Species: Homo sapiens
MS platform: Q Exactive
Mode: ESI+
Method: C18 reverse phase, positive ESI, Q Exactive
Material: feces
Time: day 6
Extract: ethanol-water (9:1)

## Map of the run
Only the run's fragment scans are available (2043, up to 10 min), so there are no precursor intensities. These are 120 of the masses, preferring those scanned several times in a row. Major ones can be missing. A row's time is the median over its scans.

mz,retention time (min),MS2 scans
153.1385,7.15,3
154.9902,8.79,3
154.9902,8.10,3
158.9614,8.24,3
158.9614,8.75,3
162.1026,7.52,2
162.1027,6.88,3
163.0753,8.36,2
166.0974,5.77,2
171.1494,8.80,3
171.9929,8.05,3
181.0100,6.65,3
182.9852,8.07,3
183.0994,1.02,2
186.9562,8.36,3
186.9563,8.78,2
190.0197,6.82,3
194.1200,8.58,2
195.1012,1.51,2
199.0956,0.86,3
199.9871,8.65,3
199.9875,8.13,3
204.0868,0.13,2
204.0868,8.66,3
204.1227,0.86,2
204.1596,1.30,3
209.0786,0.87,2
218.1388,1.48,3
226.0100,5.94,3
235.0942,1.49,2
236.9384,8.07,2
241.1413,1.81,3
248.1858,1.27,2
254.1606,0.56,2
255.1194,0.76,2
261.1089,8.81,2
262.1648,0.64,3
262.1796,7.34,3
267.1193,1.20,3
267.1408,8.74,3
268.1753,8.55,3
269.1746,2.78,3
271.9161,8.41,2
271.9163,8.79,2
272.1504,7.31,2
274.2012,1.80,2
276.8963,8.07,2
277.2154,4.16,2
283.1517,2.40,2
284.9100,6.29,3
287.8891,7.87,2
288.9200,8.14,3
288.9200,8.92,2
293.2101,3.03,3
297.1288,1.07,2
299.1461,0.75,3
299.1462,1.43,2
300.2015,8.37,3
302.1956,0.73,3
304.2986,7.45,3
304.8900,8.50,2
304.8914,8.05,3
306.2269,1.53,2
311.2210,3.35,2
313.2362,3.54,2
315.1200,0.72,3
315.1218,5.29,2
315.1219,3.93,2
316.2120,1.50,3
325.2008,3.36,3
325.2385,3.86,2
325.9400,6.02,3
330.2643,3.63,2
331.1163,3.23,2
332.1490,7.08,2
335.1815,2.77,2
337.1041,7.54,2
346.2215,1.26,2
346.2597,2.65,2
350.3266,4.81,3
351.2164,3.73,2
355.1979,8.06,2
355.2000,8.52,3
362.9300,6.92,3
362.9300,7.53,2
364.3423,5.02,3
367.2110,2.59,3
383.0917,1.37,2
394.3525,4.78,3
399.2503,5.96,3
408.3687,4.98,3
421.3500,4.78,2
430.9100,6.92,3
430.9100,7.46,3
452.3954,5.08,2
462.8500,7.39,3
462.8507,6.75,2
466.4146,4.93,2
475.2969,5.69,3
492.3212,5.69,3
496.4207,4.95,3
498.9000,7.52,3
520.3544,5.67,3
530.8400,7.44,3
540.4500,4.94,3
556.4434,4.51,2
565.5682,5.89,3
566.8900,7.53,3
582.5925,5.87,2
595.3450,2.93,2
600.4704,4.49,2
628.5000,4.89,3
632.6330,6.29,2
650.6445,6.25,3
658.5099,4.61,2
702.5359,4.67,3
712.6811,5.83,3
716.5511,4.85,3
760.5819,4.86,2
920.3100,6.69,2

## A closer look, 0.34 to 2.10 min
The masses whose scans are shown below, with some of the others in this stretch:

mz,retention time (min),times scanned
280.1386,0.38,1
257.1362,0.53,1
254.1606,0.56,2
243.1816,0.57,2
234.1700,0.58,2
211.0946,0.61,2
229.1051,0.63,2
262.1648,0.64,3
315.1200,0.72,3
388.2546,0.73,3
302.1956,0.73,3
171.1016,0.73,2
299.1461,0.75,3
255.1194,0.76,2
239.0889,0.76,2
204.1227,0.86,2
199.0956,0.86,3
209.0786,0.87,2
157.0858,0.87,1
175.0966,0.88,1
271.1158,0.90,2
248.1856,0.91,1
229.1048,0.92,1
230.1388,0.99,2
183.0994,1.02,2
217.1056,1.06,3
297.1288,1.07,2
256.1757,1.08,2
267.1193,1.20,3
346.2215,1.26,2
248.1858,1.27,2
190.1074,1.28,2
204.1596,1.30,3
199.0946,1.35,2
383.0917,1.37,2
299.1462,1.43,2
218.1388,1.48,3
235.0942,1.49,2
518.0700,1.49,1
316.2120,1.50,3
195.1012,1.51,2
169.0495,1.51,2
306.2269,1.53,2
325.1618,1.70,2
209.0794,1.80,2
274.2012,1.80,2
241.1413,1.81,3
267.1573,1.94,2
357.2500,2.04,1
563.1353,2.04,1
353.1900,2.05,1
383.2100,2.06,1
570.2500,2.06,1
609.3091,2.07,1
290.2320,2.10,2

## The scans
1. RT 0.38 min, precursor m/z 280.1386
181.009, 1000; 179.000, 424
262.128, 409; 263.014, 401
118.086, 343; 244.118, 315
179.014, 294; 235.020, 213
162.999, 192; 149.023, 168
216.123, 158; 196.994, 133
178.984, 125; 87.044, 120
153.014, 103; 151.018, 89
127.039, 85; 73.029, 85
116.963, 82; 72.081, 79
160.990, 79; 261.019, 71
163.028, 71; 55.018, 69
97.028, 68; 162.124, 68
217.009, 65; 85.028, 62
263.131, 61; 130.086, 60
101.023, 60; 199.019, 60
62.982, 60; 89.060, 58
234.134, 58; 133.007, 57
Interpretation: Ion C11H22NO7+, likely [M+H]+ of C11H21NO7; structure open. Some main peaks are unassigned, so the spectrum may be mixed.

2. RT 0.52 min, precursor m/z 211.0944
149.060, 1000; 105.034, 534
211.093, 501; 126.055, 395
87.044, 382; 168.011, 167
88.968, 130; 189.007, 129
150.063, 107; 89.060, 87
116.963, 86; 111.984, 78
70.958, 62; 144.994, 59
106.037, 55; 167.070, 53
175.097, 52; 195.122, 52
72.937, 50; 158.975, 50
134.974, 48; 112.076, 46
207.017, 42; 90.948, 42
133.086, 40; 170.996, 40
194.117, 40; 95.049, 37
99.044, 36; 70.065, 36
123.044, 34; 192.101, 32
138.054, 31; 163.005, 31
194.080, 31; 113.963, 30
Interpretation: Ion formula C9H16NaO4+; adduct and structure open. This ion alone may not settle the call.

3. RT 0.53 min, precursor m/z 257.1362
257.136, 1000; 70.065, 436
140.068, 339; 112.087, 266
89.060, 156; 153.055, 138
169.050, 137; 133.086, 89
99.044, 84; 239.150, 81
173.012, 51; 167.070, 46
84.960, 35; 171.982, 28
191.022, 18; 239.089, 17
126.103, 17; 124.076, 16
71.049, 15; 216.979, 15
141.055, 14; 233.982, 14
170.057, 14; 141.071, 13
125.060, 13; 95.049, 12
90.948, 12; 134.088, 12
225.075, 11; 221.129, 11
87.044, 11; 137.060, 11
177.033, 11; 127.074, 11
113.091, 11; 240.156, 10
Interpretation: Fragments with one fitting formula: 89.060 C4H9O2+, 70.065 C4H8N+. Often a marker: 89.060 (polyethylene glycol unit), 70.065 (proline immonium); isomers are possible.

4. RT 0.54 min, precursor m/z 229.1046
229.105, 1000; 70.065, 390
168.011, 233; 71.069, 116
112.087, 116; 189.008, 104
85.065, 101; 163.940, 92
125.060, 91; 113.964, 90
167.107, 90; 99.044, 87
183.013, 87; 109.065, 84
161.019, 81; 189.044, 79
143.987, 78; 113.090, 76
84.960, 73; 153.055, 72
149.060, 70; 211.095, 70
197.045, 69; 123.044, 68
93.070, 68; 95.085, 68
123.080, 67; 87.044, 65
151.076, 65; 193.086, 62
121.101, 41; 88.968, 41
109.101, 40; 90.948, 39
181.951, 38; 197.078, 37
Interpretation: Neutral losses: H2O to 211.095. Fragments with one fitting formula: 93.070 C7H9+, 87.044 C4H7O2+, 70.065 C4H8N+. Often a marker: 70.065 (proline immonium); isomers are possible.

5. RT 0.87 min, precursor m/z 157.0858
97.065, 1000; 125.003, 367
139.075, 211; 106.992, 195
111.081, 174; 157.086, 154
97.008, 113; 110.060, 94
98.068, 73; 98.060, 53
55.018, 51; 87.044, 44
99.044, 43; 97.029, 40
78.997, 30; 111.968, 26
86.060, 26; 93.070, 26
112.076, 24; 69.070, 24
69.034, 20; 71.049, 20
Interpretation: Ion C8H13O3+, likely [M+H]+ of C8H12O3; structure open. Estimated probability 0.86.
Assigned peaks:
- m/z 157.086 C8H13O3+ (precursor)
- m/z 139.075 C8H11O2+ loss of H2O
- m/z 111.081 C7H11O+ loss of CH2O2
- m/z 99.044 C5H7O2+ loss of C3H6O
- m/z 97.065 C6H9O+ loss of C2H4O2
- m/z 87.044 C4H7O2+ loss of C4H6O
- m/z 55.018 C3H3O+ loss of C5H10O2
Candidates for C8H12O3 [M+H]+, with the chance of each:
- 0.14 6-(2-oxopropyl)oxan-2-one, CC(=O)CC1CCCC(=O)O1
- 0.08 5-butanoyloxolan-2-one, CCCC(=O)C1CCC(=O)O1
- 0.04 3-(3-oxobutyl)oxolan-2-one, CC(=O)CCC1CCOC1=O
- 0.74 none of these

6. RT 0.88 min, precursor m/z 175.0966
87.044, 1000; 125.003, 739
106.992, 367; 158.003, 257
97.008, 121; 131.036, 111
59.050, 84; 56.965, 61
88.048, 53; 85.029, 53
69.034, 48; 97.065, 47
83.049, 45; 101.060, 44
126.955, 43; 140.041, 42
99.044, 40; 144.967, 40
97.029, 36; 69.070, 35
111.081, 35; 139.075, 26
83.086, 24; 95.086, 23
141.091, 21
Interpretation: Ion C8H15O4+, likely [M+H]+ of C8H14O4; structure open. Some main peaks are unassigned, so the spectrum may be mixed.

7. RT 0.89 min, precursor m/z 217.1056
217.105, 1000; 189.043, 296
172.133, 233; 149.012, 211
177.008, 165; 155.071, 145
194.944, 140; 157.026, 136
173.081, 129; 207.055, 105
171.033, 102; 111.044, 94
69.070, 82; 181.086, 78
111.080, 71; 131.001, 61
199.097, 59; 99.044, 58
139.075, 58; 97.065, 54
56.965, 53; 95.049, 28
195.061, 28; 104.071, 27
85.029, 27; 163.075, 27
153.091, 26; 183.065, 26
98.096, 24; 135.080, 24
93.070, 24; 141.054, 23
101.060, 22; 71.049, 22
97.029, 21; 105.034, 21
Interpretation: Tentative composition C9H14N4NaO+. A better scan would help confirm this.

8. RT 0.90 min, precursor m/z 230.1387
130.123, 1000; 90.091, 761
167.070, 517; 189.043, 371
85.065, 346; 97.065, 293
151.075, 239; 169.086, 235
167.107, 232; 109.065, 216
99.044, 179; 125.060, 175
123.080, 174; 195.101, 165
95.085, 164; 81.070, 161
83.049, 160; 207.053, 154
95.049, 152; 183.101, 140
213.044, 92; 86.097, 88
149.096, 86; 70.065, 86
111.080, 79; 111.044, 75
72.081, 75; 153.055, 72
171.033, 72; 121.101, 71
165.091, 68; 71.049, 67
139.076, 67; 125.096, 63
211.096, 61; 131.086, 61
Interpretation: Ion formula C11H20NO4+; adduct and structure open. A better scan would help confirm this. Estimated probability 0.98.
Assigned peaks:
- m/z 195.101 C11H15O3+ loss of H2O + NH3
- m/z 183.101 C10H15O3+ loss of CH5NO
- m/z 169.086 C9H13O3+ loss of C2H7NO
- m/z 167.107 C10H15O2+ loss of CH5NO2
- m/z 167.070 C9H11O3+
- m/z 165.091 C10H13O2+
- m/z 153.055 C8H9O3+
- m/z 151.075 C9H11O2+
- m/z 149.096 C10H13O+
- m/z 139.076 C8H11O2+ loss of C3H9NO2
- m/z 131.086 C10H11+
- m/z 125.096 C8H13O+ loss of C3H7NO3
- m/z 125.060 C7H9O2+ loss of C4H11NO2
- m/z 123.080 C8H11O+ loss of C3H9NO3
- m/z 121.101 C9H13+ loss of C2H7NO4
- m/z 111.080 C7H11O+ loss of C4H9NO3
- m/z 111.044 C6H7O2+ loss of C5H13NO2
- m/z 109.065 C7H9O+ loss of C4H11NO3
- m/z 99.044 C5H7O2+ loss of C6H13NO2
- m/z 97.065 C6H9O+ loss of C5H11NO3
- m/z 95.085 C7H11+ loss of C4H9NO4
- m/z 95.049 C6H7O+ loss of C5H13NO3
- m/z 85.065 C5H9O+ loss of C6H11NO3
- m/z 83.049 C5H7O+ loss of C6H13NO3
- m/z 81.070 C6H9+ loss of C5H11NO4
- m/z 71.049 C4H7O+ loss of C7H13NO3

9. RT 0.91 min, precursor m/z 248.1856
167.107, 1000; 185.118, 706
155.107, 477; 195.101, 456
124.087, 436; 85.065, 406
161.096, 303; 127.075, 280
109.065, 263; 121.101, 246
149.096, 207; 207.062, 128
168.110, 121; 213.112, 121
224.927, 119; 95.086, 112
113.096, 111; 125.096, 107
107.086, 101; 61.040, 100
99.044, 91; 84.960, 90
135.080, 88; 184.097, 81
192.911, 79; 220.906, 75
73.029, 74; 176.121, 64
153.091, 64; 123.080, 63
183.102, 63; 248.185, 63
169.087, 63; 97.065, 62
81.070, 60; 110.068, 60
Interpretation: Ion C12H26NO4+, likely [M+NH4]+ of C12H22O4; structure open. Estimated probability 0.86.
Assigned peaks:
- m/z 248.185 C12H26NO4+ (precursor)
- m/z 185.118 C10H17O3+
- m/z 167.107 C10H15O2+
- m/z 155.107 C9H15O2+
- m/z 153.091 C9H13O2+
- m/z 149.096 C10H13O+
- m/z 135.080 C9H11O+
- m/z 127.075 C7H11O2+
- m/z 125.096 C8H13O+
- m/z 123.080 C8H11O+
- m/z 121.101 C9H13+
- m/z 113.096 C7H13O+ loss of C5H13NO3
- m/z 109.065 C7H9O+
- m/z 107.086 C8H11+
- m/z 99.044 C5H7O2+
- m/z 97.065 C6H9O+
- m/z 95.086 C7H11+
- m/z 85.065 C5H9O+ loss of C7H17NO3
- m/z 81.070 C6H9+
- m/z 73.029 C3H5O2+ loss of C9H21NO2

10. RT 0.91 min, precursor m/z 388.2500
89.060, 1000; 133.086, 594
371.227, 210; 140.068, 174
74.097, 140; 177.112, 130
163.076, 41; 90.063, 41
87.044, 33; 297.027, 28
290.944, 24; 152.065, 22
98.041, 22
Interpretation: Likely Octaethylene glycol, OCCOCCOCCOCCOCCOCCOCCOCCO (C16H34O9, [M+NH4]+). Estimated probability 0.78. Likely class: Organooxygen compounds.
Assigned peaks:
- m/z 371.227 C16H35O9+ loss of NH3
- m/z 177.112 C8H17O4+ from *CCOCCOCCOCCO
- m/z 163.076 C10H11O2+
- m/z 133.086 C6H13O3+ from *CCOCCOCCO
- m/z 89.060 C4H9O2+ from *CCOCCO
Candidates for C16H34O9 [M+NH4]+, with the chance of each:
- 0.78 Octaethylene glycol, OCCOCCOCCOCCOCCOCCOCCOCCO
- 0.22 none of these

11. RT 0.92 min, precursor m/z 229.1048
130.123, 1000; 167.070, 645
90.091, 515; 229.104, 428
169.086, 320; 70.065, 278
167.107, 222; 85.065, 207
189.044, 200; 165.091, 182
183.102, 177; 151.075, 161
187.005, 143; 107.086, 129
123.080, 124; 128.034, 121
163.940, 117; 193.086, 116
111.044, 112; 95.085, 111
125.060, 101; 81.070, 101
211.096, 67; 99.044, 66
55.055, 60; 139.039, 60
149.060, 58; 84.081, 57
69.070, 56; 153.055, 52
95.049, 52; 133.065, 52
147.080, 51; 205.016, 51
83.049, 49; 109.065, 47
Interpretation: Fragments with one fitting formula: 90.091 C4H12NO+, 84.081 C5H10N+, 70.065 C4H8N+, 69.070 C5H9+, 55.055 C4H7+. Often a marker: 70.065 (proline immonium); isomers are possible.

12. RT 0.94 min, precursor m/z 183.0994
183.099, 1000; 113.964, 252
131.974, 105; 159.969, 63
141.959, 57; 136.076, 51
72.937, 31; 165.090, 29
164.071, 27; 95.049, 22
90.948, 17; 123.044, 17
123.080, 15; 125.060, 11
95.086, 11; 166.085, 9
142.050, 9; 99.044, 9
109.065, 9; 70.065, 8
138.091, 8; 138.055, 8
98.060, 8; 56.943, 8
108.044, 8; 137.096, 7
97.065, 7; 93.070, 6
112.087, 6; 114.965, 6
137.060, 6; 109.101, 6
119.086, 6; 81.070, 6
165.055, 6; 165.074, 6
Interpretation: Ion formula C6H11N6O+; adduct and structure open. A better scan would help confirm this.

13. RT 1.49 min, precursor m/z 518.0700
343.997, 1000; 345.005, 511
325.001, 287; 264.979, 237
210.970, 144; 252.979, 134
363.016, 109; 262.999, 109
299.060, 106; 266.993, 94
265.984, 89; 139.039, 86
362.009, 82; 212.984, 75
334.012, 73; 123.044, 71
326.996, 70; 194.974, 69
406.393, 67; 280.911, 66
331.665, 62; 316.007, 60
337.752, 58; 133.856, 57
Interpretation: Tentative formulas, best first: C24H17NNaO11+, score 0.09.

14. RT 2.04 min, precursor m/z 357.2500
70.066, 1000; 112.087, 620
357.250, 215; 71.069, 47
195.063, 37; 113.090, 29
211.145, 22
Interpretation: Tentative formulas, best first: C17H33N4O4+, score 0.41. Fragments with one fitting formula: 70.066 C4H8N+. Often a marker: 70.066 (proline immonium); isomers are possible.

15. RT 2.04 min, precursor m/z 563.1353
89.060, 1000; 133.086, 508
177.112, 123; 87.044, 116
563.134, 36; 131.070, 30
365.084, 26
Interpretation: [M+Na]+ of C24H28O14; a weak lead is COc1cc(C(=O)OCC2OC(Oc3c(OC)cc(C(=O)O)cc3OC)C(O)C(O)C2O)cc(OC)c1O or something close to it. A better scan would help confirm this. Estimated probability 0.51.
Assigned peaks:
- m/z 563.134 C24H28NaO14+ (precursor)
- m/z 177.112 C8H17O4+
- m/z 133.086 C6H13O3+
- m/z 89.060 C4H9O2+
- m/z 87.044 C4H7O2+
Candidates for C24H28O14 [M+Na]+, with the chance of each:
- 0.29 COc1cc(C(=O)OCC2OC(Oc3c(OC)cc(C(=O)O)cc3OC)C(O)C(O)C2O)cc(OC)c1O
- 0.08 COc1cc(C(=O)OCC2OC(OC(=O)c3cc(OC)c(O)c(OC)c3)C(O)C(O)C2O)cc(OC)c1O
- 0.63 none of these

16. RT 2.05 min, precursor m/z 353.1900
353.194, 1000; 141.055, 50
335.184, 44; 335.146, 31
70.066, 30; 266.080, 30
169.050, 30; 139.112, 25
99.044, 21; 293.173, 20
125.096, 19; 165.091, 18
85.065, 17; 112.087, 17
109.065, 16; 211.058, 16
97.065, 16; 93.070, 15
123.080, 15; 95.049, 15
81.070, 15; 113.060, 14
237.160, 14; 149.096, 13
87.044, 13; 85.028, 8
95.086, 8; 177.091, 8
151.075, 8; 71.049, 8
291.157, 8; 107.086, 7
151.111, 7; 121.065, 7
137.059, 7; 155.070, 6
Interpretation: Fragments with one fitting formula: 107.086 C8H11+, 95.086 C7H11+, 93.070 C7H9+, 87.044 C4H7O2+, 85.028 C4H5O2+, 81.070 C6H9+, 70.066 C4H8N+. Often a marker: 70.066 (proline immonium); isomers are possible.

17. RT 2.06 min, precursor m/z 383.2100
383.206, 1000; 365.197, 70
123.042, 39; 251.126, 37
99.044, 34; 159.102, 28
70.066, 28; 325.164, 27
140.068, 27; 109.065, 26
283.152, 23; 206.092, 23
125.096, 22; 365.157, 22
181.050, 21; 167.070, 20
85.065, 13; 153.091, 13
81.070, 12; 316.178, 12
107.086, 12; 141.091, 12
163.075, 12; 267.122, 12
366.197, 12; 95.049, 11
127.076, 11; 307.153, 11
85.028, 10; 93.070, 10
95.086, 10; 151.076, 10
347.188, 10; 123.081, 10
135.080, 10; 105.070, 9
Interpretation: Tentative formulas, best first: C21H27N4O3+, score 0.10. Neutral losses: 2 H2O to 347.188. Fragments with one fitting formula: 107.086 C8H11+, 105.070 C8H9+, 95.086 C7H11+, 93.070 C7H9+, 85.028 C4H5O2+, 81.070 C6H9+, 70.066 C4H8N+. Often a marker: 70.066 (proline immonium); isomers are possible.

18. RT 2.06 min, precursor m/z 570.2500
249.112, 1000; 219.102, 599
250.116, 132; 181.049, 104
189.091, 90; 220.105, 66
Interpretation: Ion C27H40NO12+, likely [M+NH4]+ of C27H36O12; structure open. Estimated probability 0.97. Likely class: Lignan glycosides.
Assigned peaks:
- m/z 249.112 C14H17O4+
- m/z 219.102 C13H15O3+
- m/z 189.091 C12H13O2+
- m/z 181.049 C9H9O4+

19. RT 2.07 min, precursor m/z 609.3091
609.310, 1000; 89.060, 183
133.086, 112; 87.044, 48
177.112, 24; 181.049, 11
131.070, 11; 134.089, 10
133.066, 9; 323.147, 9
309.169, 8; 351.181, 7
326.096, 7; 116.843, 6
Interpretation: Ion C26H50NaO14+, likely [M+Na]+ of C26H50O14; structure open. This ion alone may not settle the call. Estimated probability 0.80.
Assigned peaks:
- m/z 609.310 C26H50NaO14+ (precursor)
- m/z 181.049 C9H9O4+
- m/z 177.112 C8H17O4+
- m/z 133.086 C6H13O3+
- m/z 133.066 C9H9O+
- m/z 131.070 C6H11O3+
- m/z 89.060 C4H9O2+
- m/z 87.044 C4H7O2+

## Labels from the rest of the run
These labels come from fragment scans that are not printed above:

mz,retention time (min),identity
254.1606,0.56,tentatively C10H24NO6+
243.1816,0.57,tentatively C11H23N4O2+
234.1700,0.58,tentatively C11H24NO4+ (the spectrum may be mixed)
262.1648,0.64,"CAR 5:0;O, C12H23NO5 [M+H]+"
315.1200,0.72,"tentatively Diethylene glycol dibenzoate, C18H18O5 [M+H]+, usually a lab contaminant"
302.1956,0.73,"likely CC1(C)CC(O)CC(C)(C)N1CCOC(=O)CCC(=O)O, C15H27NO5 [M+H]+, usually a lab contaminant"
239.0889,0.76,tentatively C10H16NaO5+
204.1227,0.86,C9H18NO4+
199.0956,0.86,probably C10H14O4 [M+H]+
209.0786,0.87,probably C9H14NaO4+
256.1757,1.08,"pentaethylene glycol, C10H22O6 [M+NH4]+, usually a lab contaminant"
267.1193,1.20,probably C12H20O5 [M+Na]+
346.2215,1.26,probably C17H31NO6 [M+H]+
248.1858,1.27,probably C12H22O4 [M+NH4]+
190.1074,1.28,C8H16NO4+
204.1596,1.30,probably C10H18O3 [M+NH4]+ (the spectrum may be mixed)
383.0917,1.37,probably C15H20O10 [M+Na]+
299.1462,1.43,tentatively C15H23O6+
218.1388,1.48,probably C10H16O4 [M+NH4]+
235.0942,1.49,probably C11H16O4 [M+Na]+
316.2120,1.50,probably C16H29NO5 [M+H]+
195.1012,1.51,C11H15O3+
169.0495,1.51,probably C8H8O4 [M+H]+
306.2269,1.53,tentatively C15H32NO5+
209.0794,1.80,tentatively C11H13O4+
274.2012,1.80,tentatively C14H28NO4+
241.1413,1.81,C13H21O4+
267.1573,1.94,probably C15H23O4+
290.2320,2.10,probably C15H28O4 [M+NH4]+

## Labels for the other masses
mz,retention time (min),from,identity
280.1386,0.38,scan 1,probably C11H21NO7 [M+H]+ (the spectrum may be mixed)
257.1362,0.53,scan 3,not assigned
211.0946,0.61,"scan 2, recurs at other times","probably C9H16NaO4+ (perhaps background, or a peak's tail)"
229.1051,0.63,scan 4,not assigned
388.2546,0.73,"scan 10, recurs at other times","likely Octaethylene glycol, C16H34O9 [M+NH4]+, usually a lab contaminant (perhaps background, or a peak's tail)"
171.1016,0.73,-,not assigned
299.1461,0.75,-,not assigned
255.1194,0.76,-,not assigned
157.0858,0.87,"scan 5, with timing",probably [M+H-H2O]+ of the molecule that gives 175.0966 (C8H14O4)
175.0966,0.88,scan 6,probably C8H14O4 [M+H]+ (the spectrum may be mixed)
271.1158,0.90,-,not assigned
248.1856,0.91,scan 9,probably C12H22O4 [M+NH4]+
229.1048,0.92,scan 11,not assigned
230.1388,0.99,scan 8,probably C11H20NO4+
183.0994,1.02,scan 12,probably C6H11N6O+
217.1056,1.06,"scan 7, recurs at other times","tentatively C9H14N4NaO+ (perhaps background, or a peak's tail)"
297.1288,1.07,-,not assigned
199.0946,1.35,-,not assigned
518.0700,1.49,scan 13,not assigned
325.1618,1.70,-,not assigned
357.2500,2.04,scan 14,not assigned
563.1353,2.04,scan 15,"tentatively COc1cc(C(=O)OCC2OC(Oc3c(OC)cc(C(=O)O)cc3OC)C(O)C(O)C2O)cc(OC)c1O or an isomer, C24H28O14 [M+Na]+"
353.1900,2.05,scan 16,not assigned
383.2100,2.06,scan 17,not assigned
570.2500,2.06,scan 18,probably C27H36O12 [M+NH4]+
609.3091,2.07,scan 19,probably C26H50O14 [M+Na]+

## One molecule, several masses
- At 0.88 min, 2 masses probably come from one molecule, C8H14O4: 175.0966 [M+H]+ and 157.0858 [M+H-H2O]+.